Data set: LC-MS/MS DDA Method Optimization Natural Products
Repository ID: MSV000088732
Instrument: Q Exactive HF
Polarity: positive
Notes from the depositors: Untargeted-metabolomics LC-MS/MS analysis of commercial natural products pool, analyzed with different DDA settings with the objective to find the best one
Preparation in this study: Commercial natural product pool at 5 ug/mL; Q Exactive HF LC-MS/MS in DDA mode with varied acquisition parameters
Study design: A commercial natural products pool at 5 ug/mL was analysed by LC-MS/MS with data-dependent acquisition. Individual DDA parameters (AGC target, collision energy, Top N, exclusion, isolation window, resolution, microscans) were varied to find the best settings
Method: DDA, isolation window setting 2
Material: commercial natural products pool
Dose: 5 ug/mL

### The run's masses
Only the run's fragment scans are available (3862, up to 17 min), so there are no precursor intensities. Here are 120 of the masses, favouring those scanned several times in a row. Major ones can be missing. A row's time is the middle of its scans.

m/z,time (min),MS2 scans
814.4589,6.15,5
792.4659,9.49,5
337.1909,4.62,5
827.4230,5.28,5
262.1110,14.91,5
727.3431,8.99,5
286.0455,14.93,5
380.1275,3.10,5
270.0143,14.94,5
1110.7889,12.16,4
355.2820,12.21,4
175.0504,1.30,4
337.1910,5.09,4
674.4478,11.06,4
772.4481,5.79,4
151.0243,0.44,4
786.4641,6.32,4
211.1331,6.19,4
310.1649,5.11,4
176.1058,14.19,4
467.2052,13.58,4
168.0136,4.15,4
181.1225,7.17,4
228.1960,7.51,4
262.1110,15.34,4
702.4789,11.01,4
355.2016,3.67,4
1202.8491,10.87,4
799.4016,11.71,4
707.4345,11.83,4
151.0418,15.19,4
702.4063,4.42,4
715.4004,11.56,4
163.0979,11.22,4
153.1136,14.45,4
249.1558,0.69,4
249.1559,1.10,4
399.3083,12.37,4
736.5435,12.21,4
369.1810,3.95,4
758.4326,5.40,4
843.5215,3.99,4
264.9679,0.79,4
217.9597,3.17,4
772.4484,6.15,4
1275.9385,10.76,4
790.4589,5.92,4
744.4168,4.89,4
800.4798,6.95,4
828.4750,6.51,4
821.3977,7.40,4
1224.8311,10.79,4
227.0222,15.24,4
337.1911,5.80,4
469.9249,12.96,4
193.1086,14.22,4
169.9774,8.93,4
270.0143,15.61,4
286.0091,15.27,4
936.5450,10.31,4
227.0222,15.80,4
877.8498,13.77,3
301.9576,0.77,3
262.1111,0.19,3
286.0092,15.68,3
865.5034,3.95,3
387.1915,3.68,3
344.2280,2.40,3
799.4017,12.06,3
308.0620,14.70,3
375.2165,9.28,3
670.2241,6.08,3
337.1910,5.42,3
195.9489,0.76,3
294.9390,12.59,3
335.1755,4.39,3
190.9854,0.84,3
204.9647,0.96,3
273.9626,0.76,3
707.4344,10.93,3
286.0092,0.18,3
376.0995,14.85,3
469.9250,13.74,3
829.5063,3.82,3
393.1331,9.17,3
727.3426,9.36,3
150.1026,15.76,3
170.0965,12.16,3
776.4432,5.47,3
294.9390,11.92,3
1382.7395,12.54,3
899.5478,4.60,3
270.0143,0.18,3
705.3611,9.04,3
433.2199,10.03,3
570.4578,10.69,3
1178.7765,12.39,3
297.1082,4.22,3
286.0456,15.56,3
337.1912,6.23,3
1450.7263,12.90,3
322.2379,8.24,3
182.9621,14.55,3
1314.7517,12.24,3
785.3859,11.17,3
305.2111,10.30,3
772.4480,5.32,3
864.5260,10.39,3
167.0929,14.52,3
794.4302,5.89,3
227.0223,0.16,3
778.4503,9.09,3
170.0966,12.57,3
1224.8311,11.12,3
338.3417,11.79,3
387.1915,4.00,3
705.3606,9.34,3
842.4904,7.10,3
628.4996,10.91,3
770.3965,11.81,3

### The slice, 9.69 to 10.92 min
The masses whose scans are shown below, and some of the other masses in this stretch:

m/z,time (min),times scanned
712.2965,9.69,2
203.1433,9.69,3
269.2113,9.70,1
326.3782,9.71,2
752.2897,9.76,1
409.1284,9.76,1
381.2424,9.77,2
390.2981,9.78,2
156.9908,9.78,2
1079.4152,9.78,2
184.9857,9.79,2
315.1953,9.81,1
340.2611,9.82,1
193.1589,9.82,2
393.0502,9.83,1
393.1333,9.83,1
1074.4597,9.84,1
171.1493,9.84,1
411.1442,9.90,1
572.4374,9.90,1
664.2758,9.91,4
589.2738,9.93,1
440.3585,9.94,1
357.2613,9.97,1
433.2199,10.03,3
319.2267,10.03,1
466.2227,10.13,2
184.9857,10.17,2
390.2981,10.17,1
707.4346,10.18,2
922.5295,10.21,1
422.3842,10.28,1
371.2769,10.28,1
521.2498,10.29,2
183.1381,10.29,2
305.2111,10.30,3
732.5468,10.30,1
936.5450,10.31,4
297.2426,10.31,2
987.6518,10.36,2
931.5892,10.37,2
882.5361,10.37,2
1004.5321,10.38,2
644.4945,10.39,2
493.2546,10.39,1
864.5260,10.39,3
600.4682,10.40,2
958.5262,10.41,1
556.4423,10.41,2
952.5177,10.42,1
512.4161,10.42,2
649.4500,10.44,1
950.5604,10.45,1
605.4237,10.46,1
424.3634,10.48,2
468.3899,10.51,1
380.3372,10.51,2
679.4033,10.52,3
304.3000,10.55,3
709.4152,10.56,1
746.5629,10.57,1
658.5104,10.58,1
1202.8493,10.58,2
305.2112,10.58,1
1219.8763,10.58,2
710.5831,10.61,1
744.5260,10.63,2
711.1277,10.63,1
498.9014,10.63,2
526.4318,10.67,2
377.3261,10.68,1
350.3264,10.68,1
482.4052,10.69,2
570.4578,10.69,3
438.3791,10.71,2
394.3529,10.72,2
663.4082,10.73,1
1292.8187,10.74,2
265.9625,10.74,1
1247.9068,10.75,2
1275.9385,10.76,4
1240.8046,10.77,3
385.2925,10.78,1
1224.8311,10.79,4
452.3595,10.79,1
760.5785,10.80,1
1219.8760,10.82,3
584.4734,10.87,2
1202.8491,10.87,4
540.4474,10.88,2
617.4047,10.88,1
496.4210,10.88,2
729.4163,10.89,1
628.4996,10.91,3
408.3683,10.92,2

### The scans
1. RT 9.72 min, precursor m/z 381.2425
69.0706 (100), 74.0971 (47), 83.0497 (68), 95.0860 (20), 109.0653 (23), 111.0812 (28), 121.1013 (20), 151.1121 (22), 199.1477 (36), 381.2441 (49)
The ion is C25H33O3+.

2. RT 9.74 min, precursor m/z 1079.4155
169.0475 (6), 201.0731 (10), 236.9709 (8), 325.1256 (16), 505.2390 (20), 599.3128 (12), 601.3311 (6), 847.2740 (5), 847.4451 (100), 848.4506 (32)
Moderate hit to Fidaxomicin, CCc1c(Cl)c(O)c(Cl)c(O)c1C(=O)OC1C(C)OC(OCC2=CC=CCC(O)C(C)=CC(CC)C(OC3OC(C)(C)C(OC(=O)C(C)C)C(O)C3O)C(C)=CC(C)=CCC(C(C)O)OC2=O)C(OC)C1O; C52H74Cl2O18 as [M+Na]+. The formula is firmer than the structure. Compound class: Macrolides and analogues.

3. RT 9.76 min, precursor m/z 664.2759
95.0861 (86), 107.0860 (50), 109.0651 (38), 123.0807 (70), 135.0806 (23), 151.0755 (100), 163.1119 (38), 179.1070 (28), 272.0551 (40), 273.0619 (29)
The ion is C36H42NO11+.

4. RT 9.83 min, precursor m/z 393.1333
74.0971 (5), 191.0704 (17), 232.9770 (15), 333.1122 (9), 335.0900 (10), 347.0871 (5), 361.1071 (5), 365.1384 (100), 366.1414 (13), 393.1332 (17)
[M+H-H2O]+ of Tephrosin (C23H22O7); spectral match. COc1cc2c(cc1OC)C1(O)C(=O)c3ccc4c(c3OC1CO2)C=CC(C)(C)O4 The isomer [IIN-based: Match] (C=C(C)C1Cc2c(ccc3c2OC2COc4cc(OC)c(OC)cc4C2(O)C3=O)O1) fits about as well. (Phenylpropanoids and polyketides > Isoflavonoids)

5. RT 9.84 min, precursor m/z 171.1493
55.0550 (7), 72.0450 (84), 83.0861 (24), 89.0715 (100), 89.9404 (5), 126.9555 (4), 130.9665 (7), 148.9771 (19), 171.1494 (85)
Likely formula C9H18N2O ([M+H]+, ion C9H19N2O+).
Possible structures for C9H18N2O [M+H]+ (probability):
  0.29 3-Cyclohexyl-1,1-dimethylurea, CN(C)C(=O)NC1CCCCC1
  0.71 other

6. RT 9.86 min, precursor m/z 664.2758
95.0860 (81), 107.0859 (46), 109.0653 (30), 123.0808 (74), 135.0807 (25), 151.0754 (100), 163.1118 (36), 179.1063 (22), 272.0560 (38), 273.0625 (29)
The ion is C36H42NO11+.

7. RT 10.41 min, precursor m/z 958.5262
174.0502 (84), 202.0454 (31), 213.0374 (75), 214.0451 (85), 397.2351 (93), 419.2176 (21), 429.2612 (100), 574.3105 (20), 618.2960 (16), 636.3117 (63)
No formula scored well. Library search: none.

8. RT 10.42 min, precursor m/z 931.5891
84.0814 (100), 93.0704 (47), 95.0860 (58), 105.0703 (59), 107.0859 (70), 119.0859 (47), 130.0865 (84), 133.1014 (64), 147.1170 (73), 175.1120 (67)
Likely Rapamycin, COC1CC2CCC(C)C(O)(O2)C(=O)C(=O)N2CCCCC2C(=O)OC(C(C)CC2CCC(O)C(OC)C2)CC(=O)C(C)C=C(C)C(O)C(OC)C(=O)C(C)CC(C)C=CC=CC=C1C (C51H79NO13, [M+NH4]+). Class: Peptidomimetics.
Possible structures for C51H79NO13 [M+NH4]+ (probability):
  0.78 Rapamycin, COC1CC2CCC(C)C(O)(O2)C(=O)C(=O)N2CCCCC2C(=O)OC(C(C)CC2CCC(O)C(OC)C2)CC(=O)C(C)C=C(C)C(O)C(OC)C(=O)C(C)CC(C)C=CC=CC=C1C
  0.04 Seco Rapamycin, COC(CC1CCC(C)C(O)(C(=O)C(=O)N2CCCCC2C(=O)O)O1)C(C)=CC=CC=CC(C)CC(C)C(=O)C(OC)C(O)C(C)=CC(C)C(=O)C=CC(C)CC1CCC(O)C(OC)C1
  0.18 other

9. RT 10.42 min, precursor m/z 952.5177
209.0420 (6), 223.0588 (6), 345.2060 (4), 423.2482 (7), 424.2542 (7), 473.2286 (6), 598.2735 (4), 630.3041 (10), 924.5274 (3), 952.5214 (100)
Appears at about the same time as scan 8, and together they fit one molecule, C51H79NO13, as [M+NH4]+ there and [M+K]+ here. So this ion is probably C51H79KNO13+.

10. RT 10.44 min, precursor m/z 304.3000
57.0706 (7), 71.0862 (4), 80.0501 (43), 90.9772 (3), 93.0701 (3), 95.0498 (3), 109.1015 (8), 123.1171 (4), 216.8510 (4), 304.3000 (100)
Likely Cetylpyridinium, CCCCCCCCCCCCCCCC[n+]1ccccc1 or a close isomer (C21H38N, [M]+). Class: Pyridines and derivatives.

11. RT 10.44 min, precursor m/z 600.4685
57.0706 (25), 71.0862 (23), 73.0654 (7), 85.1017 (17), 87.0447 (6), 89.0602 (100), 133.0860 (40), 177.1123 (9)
[M+NH4]+, C30H62O10, CCCCCCCCCCCCOCCOCCOCCOCCOCCOCCOCCOCCOCCO, Polidocanol [level 2] The spectrum does not place double bonds or branches. Compound class: Organooxygen compounds.

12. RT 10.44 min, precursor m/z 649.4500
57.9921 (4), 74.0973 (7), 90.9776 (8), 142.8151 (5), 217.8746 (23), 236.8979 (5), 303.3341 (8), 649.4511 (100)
The ion is C32H66NaO11+. This ion alone may not settle the call.

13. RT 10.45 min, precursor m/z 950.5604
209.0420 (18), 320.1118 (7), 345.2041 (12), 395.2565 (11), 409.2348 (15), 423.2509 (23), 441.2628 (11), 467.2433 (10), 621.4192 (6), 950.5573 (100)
Likely formula C52H81NO13 ([M+Na]+, ion C52H81NNaO13+).
Possible structures for C52H81NO13 [M+Na]+ (probability):
  0.05 COC1CC2CCC(C)C(O)(O2)C(=O)C(=O)N2CCCCC2C(=O)OC(C(C)CC2CCC(O)C(OC)C2)CC(=O)C(C)C=C(C)C(OC)C(OC)C(=O)C(C)CC(C)C=CC=CC=C1C
  0.04 COC1CC2CCC(C)C(O)(O2)C(=O)C(=O)N2CCCCC2C(=O)OC(C(C)CC2CCC(O)C(OC)C2)CC(=O)C(C)=CC(C)C(O)C(OC)C(=O)C(C)CCC(C)C=CC=CC=C1C
  0.03 Homorapamycin B, CCC1C=CC=CC=C(C)C(OC)CC2CCC(C)C(O)(O2)C(=O)C(=O)N2CCCCC2C(=O)OC(C(C)CC2CCC(O)C(OC)C2)CC(=O)C(C)C=C(C)C(O)C(OC)C(=O)C(C)C1
  0.88 other

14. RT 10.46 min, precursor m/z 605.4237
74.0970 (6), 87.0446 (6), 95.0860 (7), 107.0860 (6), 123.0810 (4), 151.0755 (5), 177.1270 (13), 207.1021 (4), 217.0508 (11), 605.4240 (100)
Elutes with scan 11, and the two masses fit one molecule, C30H62O10, as [M+NH4]+ there and [M+Na]+ here. Likely Polidocanol, CCCCCCCCCCCCOCCOCCOCCOCCOCCOCCOCCOCCOCCO or a close isomer (C30H62O10, [M+Na]+). This ion alone may not settle the call.

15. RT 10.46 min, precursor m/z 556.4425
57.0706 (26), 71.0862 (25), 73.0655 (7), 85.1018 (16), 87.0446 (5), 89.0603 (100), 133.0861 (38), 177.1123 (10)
Likely Octaethylene glycol monododecyl ether, CCCCCCCCCCCCOCCOCCOCCOCCOCCOCCOCCOCCO or a close isomer (C28H58O9, [M+NH4]+). Class: Organooxygen compounds.

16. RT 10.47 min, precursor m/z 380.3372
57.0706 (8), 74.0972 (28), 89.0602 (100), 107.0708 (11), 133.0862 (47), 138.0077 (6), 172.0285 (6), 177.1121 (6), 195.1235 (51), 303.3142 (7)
The ion is C20H46NO5+. Class: Organooxygen compounds.

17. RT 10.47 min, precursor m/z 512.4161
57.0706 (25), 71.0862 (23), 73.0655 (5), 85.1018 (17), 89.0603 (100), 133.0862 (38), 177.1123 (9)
Tentatively Dodecylheptaglycol, CCCCCCCCCCCCOCCOCCOCCOCCOCCOCCOCCO or a related isomer (C26H54O8, [M+NH4]+). Class: Organooxygen compounds.

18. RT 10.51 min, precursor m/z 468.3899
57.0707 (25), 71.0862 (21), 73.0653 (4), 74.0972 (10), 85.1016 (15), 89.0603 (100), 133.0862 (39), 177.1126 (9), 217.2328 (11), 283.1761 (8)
Tentatively Hexaethylene glycol monododecyl ether, CCCCCCCCCCCCOCCOCCOCCOCCOCCOCCO or a related isomer (C24H50O7, [M+NH4]+). Class: Organooxygen compounds.

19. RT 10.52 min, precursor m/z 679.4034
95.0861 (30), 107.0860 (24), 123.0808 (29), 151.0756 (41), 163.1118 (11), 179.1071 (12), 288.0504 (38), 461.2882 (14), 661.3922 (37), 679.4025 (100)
Likely formula C35H60O11 ([M+Na]+, ion C35H60NaO11+). This scan alone may not settle the call.
Possible structures for C35H60O11 [M+Na]+ (probability):
  0.23 Monensin B, COC(C(C)C(=O)O)C(C)C1OC2(CCC(C)(C3CCC(C)(C4OC(C5OC(O)(CO)C(C)CC5C)CC4C)O3)O2)CC(O)C1C
  0.77 other

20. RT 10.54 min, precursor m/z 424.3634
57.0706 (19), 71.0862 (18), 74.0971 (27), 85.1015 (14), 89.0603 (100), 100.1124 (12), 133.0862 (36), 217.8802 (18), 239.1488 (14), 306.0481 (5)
The ion is C22H50NO6+. Class: Organooxygen compounds.

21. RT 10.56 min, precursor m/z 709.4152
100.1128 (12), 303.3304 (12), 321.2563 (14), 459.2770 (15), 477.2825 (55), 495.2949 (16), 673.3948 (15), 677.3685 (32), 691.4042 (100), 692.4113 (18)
Neutral losses: H2O to 691.4042, 2 H2O to 673.3948. Likely formula C36H62O12 ([M+Na]+, ion C36H62NaO12+). This scan alone may not settle the call.
Possible structures for C36H62O12 [M+Na]+ (probability):
  0.08 CCC1(C2OC(C3OC(O)(CO)C(C)C(O)C3C)CC2C)CCC(C2(C)CCC3(CC(O)C(C)C(C(C)C(OC)C(C)C(=O)O)O3)O2)O1
  0.03 CCC1(C2OC(C3OC(O)(CO)C(C)CC3C)CC2C)CCC(C2(CO)CCC3(CC(O)C(C)C(C(C)C(OC)C(C)C(=O)O)O3)O2)O1 (in silico)
  0.89 other

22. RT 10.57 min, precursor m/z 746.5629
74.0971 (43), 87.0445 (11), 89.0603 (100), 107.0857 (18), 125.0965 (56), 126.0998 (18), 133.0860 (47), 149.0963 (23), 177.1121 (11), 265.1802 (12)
Best ion formula, uncertain: C37H80NO13+.

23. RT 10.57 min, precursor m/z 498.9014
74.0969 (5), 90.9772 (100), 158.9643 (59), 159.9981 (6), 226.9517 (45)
Likely salt cluster ion.

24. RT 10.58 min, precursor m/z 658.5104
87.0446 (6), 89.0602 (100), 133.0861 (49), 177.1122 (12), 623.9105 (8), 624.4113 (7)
Likely formula C33H68O11 ([M+NH4]+, ion C33H72NO11+). Class: Organooxygen compounds.
Possible structures for C33H68O11 [M+NH4]+ (probability):
  0.23 C13-Alcohol-10-ethoxylate, CCCCCCCCCCCCCOCCOCCOCCOCCOCCOCCOCCOCCOCCOCCO
  0.20 CCCCCCCCCCCC(C)OCCOCCOCCOCCOCCOCCOCCOCCOCCOCCO
  0.05 CC(C)CCCCCCCCCCOCCOCCOCCOCCOCCOCCOCCOCCOCCOCCO
  0.52 other

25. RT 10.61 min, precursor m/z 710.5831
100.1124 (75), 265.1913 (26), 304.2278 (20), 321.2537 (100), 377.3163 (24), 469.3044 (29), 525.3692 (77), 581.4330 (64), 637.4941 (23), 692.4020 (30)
Fragments with one fitting formula: 100.1124 C6H14N+. No formula scored well. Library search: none.

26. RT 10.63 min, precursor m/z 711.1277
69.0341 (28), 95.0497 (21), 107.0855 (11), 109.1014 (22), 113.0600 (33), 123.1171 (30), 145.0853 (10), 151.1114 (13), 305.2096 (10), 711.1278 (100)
Fragments with one fitting formula: 123.1171 C9H15+, 113.0600 C6H9O2+, 109.1014 C8H13+, 107.0855 C8H11+, 95.0497 C6H7O+. No formula scored well. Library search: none.

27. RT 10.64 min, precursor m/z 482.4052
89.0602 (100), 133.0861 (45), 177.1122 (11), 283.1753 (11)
Likely formula C25H52O7 ([M+NH4]+, ion C25H56NO7+). Class: Organooxygen compounds.
Possible structures for C25H52O7 [M+NH4]+ (probability):
  0.27 CCCCCCCCCCCCCOCCOCCOCCOCCOCCOCCO
  0.08 CCCCCCCCCCCC(C)OCCOCCOCCOCCOCCOCCO (in silico)
  0.65 other

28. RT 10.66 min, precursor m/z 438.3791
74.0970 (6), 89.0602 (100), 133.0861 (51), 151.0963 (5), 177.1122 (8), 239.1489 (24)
Likely formula C23H48O6 ([M+NH4]+, ion C23H52NO6+). Class: Organooxygen compounds.
Possible structures for C23H48O6 [M+NH4]+ (probability):
  0.20 2-[2-[2-[2-(2-tridecoxyethoxy)ethoxy]ethoxy]ethoxy]ethanol, CCCCCCCCCCCCCOCCOCCOCCOCCOCCO
  0.11 CCCCCCCCCCCC(C)OCCOCCOCCOCCOCCO (in silico)
  0.69 other

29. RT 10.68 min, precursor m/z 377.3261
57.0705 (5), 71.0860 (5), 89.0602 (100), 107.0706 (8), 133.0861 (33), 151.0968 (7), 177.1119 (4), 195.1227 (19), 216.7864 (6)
Tentatively 2-[2-[2-(2-tridecoxyethoxy)ethoxy]ethoxy]ethanol, CCCCCCCCCCCCCOCCOCCOCCOCCO or a related isomer (C21H44O5, [M+H]+). Class: Organooxygen compounds.

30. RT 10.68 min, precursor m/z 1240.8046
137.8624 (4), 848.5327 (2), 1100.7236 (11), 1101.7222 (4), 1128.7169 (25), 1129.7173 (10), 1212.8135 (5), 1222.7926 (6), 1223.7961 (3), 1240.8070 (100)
Likely formula C62H111N11O12 ([M+K]+, ion C62H111KN11O12+).

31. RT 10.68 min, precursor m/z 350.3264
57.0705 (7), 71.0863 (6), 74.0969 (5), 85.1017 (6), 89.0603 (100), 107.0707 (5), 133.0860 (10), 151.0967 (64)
Tentatively 2-[2-(2-tridecoxyethoxy)ethoxy]ethanol, CCCCCCCCCCCCCOCCOCCOCCO or a related isomer (C19H40O4, [M+NH4]+). Class: Organooxygen compounds.

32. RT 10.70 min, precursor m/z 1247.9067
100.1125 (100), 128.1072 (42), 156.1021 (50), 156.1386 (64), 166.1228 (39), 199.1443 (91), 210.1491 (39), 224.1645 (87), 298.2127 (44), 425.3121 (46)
Likely formula C64H115N11O12 ([M+NH4]+, ion C64H119N12O12+). Class: Peptidomimetics.
Possible structures for C64H115N11O12 [M+NH4]+ (probability):
  0.19 CC=CCC(C)C(O)C1C(=O)NC(CC)C(=O)N(C)CC(=O)N(C)C(CC(C)C)C(=O)NC(C(C)C)C(=O)N(C)C(CC(C)C)C(=O)NC(C(C)C)C(=O)NC(C)C(=O)N(C)C(CC(C)C)C(=O)N(C)C(CC(C)C)C(=O)N(C)C(C(C)C)C(=O)N1C
  0.03 CC=CCC(C)C(O)C1C(=O)NC(CCC)C(=O)N(C)CC(=O)N(C)C(CC(C)C)C(=O)NC(CC(C)C)C(=O)N(C)C(CC(C)C)C(=O)NC(C)C(=O)NC(C)C(=O)N(C)C(CC(C)C)C(=O)N(C)C(CC(C)C)C(=O)N(C)C(C(C)C)C(=O)N1C
  0.78 other

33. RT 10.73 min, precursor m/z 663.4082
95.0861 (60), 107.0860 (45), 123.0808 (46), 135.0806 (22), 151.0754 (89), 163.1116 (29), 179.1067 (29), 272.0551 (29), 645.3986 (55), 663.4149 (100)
Neutral losses: H2O to 645.3986. Fragments with one fitting formula: 163.1116 C11H15O+, 135.0806 C9H11O+, 123.0808 C8H11O+, 107.0860 C8H11+, 95.0861 C7H11+. No formula scored well. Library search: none.

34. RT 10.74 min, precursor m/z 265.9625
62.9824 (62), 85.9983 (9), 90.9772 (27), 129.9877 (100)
Likely inorganic or metal-containing ion.

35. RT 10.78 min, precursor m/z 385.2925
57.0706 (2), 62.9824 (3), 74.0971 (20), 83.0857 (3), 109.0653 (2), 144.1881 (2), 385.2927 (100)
Fragments with one fitting formula: 109.0653 C7H9O+, 83.0857 C6H11+. No formula scored well. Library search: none.

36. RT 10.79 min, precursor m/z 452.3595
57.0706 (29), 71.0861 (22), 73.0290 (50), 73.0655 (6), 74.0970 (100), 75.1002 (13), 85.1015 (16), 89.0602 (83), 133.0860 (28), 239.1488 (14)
Best ion formula, uncertain: C23H50NO7+.

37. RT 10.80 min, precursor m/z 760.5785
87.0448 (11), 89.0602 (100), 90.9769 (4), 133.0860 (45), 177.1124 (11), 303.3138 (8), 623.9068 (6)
Tentatively CCCCCCCCCCCCCCOCCOCCOCCOCCOCCOCCOCCOCCOCCOCCOCCOCCO or a related isomer (C38H78O13, [M+NH4]+). Class: Organooxygen compounds.

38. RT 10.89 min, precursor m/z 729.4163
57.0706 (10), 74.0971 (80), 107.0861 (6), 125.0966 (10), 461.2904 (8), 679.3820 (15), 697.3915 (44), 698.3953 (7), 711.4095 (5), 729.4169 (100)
Neutral losses: CH4O to 697.3915. Fragments with one fitting formula: 125.0966 C8H13O+, 107.0861 C8H11+. No formula scored well. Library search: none.

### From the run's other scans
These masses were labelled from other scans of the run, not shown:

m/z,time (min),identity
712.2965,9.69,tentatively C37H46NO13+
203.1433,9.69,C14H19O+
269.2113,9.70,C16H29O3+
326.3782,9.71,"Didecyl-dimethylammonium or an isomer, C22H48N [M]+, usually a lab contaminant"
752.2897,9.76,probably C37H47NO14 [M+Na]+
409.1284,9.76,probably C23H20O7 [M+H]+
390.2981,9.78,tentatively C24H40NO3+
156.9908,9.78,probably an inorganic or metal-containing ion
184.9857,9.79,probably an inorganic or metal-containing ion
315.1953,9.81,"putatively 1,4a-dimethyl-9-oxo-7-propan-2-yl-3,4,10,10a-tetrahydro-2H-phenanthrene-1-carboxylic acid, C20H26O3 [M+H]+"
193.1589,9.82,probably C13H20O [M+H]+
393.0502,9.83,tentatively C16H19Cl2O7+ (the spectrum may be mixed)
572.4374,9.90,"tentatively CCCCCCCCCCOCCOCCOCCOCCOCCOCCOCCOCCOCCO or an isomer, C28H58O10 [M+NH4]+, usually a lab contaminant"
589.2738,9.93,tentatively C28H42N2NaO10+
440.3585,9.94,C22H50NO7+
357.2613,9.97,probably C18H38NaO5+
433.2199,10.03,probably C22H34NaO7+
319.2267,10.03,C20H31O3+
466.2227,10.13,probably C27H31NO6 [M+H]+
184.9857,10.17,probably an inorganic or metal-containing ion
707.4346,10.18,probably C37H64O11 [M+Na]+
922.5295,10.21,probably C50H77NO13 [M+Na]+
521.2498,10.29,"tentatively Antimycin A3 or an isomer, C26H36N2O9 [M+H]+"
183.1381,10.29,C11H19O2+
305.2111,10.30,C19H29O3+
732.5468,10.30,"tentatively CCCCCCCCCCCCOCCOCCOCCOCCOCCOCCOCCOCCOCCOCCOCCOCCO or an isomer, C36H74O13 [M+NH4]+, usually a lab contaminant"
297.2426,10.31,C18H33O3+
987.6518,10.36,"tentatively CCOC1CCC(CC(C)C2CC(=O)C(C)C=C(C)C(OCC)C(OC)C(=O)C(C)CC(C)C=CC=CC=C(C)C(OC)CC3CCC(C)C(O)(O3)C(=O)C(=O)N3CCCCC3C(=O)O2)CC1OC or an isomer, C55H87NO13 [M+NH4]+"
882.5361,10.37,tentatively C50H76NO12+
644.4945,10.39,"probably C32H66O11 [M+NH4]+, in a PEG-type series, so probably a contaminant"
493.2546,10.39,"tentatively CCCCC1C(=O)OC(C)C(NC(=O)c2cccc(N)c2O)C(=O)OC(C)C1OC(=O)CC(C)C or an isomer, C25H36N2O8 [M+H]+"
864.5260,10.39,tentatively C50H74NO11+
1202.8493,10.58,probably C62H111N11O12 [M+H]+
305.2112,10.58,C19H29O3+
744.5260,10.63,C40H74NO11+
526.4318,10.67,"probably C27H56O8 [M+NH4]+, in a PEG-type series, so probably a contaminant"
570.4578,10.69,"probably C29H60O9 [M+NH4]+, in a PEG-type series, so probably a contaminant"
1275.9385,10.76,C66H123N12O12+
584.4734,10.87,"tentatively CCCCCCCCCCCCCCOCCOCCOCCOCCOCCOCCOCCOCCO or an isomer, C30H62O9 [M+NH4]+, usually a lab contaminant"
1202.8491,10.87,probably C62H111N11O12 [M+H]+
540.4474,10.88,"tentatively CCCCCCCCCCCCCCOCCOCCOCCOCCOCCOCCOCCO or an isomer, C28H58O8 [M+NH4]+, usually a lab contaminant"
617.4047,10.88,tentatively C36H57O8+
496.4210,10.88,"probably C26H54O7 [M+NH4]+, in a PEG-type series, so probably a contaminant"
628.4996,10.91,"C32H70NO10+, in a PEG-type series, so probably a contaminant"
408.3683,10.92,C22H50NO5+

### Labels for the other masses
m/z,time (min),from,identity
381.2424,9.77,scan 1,C25H33O3+
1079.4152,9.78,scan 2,"tentatively Fidaxomicin or an isomer, C52H74Cl2O18 [M+Na]+"
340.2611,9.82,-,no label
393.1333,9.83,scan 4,"putatively Tephrosin or an isomer, C23H22O7 [M+H-H2O]+"
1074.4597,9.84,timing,probably [M+NH4]+ of the molecule that gives 1079.4152 (tentatively Fidaxomicin or an isomer)
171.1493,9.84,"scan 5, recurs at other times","probably C9H18N2O [M+H]+ (perhaps background, or a peak's tail)"
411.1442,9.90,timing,probably [M+H]+ of the molecule that gives 393.1333 (putatively Tephrosin or an isomer)
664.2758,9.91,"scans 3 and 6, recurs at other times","C36H42NO11+ (perhaps background, or a peak's tail)"
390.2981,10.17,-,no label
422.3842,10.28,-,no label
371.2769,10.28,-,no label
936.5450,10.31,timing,probably [M+Na]+ of the molecule that gives 931.5892 (likely Rapamycin)
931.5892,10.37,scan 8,"likely Rapamycin, C51H79NO13 [M+NH4]+"
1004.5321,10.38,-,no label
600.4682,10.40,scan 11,"putatively Polidocanol or an isomer, C30H62O10 [M+NH4]+, usually a lab contaminant"
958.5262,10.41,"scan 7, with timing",probably [M+2Na-H]+ of the molecule that gives 931.5892 (likely Rapamycin)
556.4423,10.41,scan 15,"likely Octaethylene glycol monododecyl ether or an isomer, C28H58O9 [M+NH4]+, usually a lab contaminant"
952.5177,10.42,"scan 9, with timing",probably [M+K]+ of the molecule that gives 931.5892 (likely Rapamycin)
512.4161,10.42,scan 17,"tentatively Dodecylheptaglycol or an isomer, C26H54O8 [M+NH4]+, usually a lab contaminant"
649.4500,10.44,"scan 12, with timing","probably [M+Na]+ of the molecule that gives 644.4945 (C32H66O11), in a PEG-type series, so probably a contaminant"
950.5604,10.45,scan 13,probably C52H81NO13 [M+Na]+
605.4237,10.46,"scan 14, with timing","probably [M+Na]+ of the molecule that gives 600.4682 (putatively Polidocanol or an isomer), usually a lab contaminant"
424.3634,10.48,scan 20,"C22H50NO6+, in a PEG-type series, so probably a contaminant"
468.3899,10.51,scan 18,"tentatively Hexaethylene glycol monododecyl ether or an isomer, C24H50O7 [M+NH4]+, usually a lab contaminant"
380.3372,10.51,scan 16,"C20H46NO5+, in a PEG-type series, so probably a contaminant"
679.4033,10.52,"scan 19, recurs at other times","probably C35H60O11 [M+Na]+ (perhaps background, or a peak's tail)"
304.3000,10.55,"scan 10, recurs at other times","likely Cetylpyridinium or an isomer, C21H38N [M]+, usually a lab contaminant (perhaps background, or a peak's tail)"
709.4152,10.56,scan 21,probably C36H62O12 [M+Na]+
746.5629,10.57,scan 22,tentatively C37H80NO13+
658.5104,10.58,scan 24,probably C33H68O11 [M+NH4]+
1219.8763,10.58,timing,probably [M+NH4]+ of the molecule that gives 1202.8493 (C62H111N11O12)
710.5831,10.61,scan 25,no label
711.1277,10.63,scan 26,no label
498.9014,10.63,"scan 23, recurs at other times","probably a salt cluster ion (perhaps background, or a peak's tail)"
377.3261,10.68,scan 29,"tentatively 2-[2-[2-(2-tridecoxyethoxy)ethoxy]ethoxy]ethanol or an isomer, C21H44O5 [M+H]+, usually a lab contaminant"
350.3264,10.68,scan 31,"tentatively 2-[2-(2-tridecoxyethoxy)ethoxy]ethanol or an isomer, C19H40O4 [M+NH4]+, usually a lab contaminant"
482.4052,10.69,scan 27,"probably C25H52O7 [M+NH4]+, in a PEG-type series, so probably a contaminant"
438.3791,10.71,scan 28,"probably C23H48O6 [M+NH4]+, in a PEG-type series, so probably a contaminant"
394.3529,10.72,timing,"probably [M+NH4]+ of the molecule that gives 377.3261 (C21H44O5), usually a lab contaminant"
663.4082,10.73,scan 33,no label
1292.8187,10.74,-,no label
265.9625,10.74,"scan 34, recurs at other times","probably an inorganic or metal-containing ion (perhaps background, or a peak's tail)"
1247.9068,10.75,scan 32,probably C64H115N11O12 [M+NH4]+
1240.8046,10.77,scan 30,probably C62H111N11O12 [M+K]+
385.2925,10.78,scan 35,no label
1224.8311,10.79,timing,probably [M+Na]+ of the molecule that gives 1240.8046 (C62H111N11O12)
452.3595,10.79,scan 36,tentatively C23H50NO7+
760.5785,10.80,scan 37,"tentatively CCCCCCCCCCCCCCOCCOCCOCCOCCOCCOCCOCCOCCOCCOCCOCCOCCO or an isomer, C38H78O13 [M+NH4]+, usually a lab contaminant"
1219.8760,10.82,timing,probably [M+NH4]+ of the molecule that gives 1240.8046 (C62H111N11O12)
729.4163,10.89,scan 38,no label

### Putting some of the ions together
- At 9.78 min, 2 masses probably come from one molecule, tentatively Fidaxomicin or an isomer (C52H74Cl2O18): 1079.4152 [M+Na]+ and 1074.4597 [M+NH4]+.
- At 9.83 min, 2 masses probably come from one molecule, putatively Tephrosin or an isomer (C23H22O7): 393.1333 [M+H-H2O]+ and 411.1442 [M+H]+.
- At 10.37 min, 4 masses probably come from one molecule, likely Rapamycin (C51H79NO13): 931.5892 [M+NH4]+, 936.5450 [M+Na]+, 952.5177 [M+K]+ and 958.5262 [M+2Na-H]+.
- At 10.39 min, 2 masses probably come from one molecule, C32H66O11, in a PEG-type series, so probably a contaminant: 644.4945 [M+NH4]+ and 649.4500 [M+Na]+.
- At 10.40 min, 2 masses probably come from one molecule, putatively Polidocanol or an isomer (C30H62O10), usually a lab contaminant: 600.4682 [M+NH4]+ and 605.4237 [M+Na]+.
- At 10.58 min, 2 masses probably come from one molecule, C62H111N11O12: 1202.8493 [M+H]+ and 1219.8763 [M+NH4]+.
- At 10.68 min, 2 masses probably come from one molecule, tentatively 2-[2-[2-(2-tridecoxyethoxy)ethoxy]ethoxy]ethanol or an isomer (C21H44O5), usually a lab contaminant: 377.3261 [M+H]+ and 394.3529 [M+NH4]+.
- At 10.77 min, 3 masses probably come from one molecule, C62H111N11O12: 1240.8046 [M+K]+, 1224.8311 [M+Na]+ and 1219.8760 [M+NH4]+.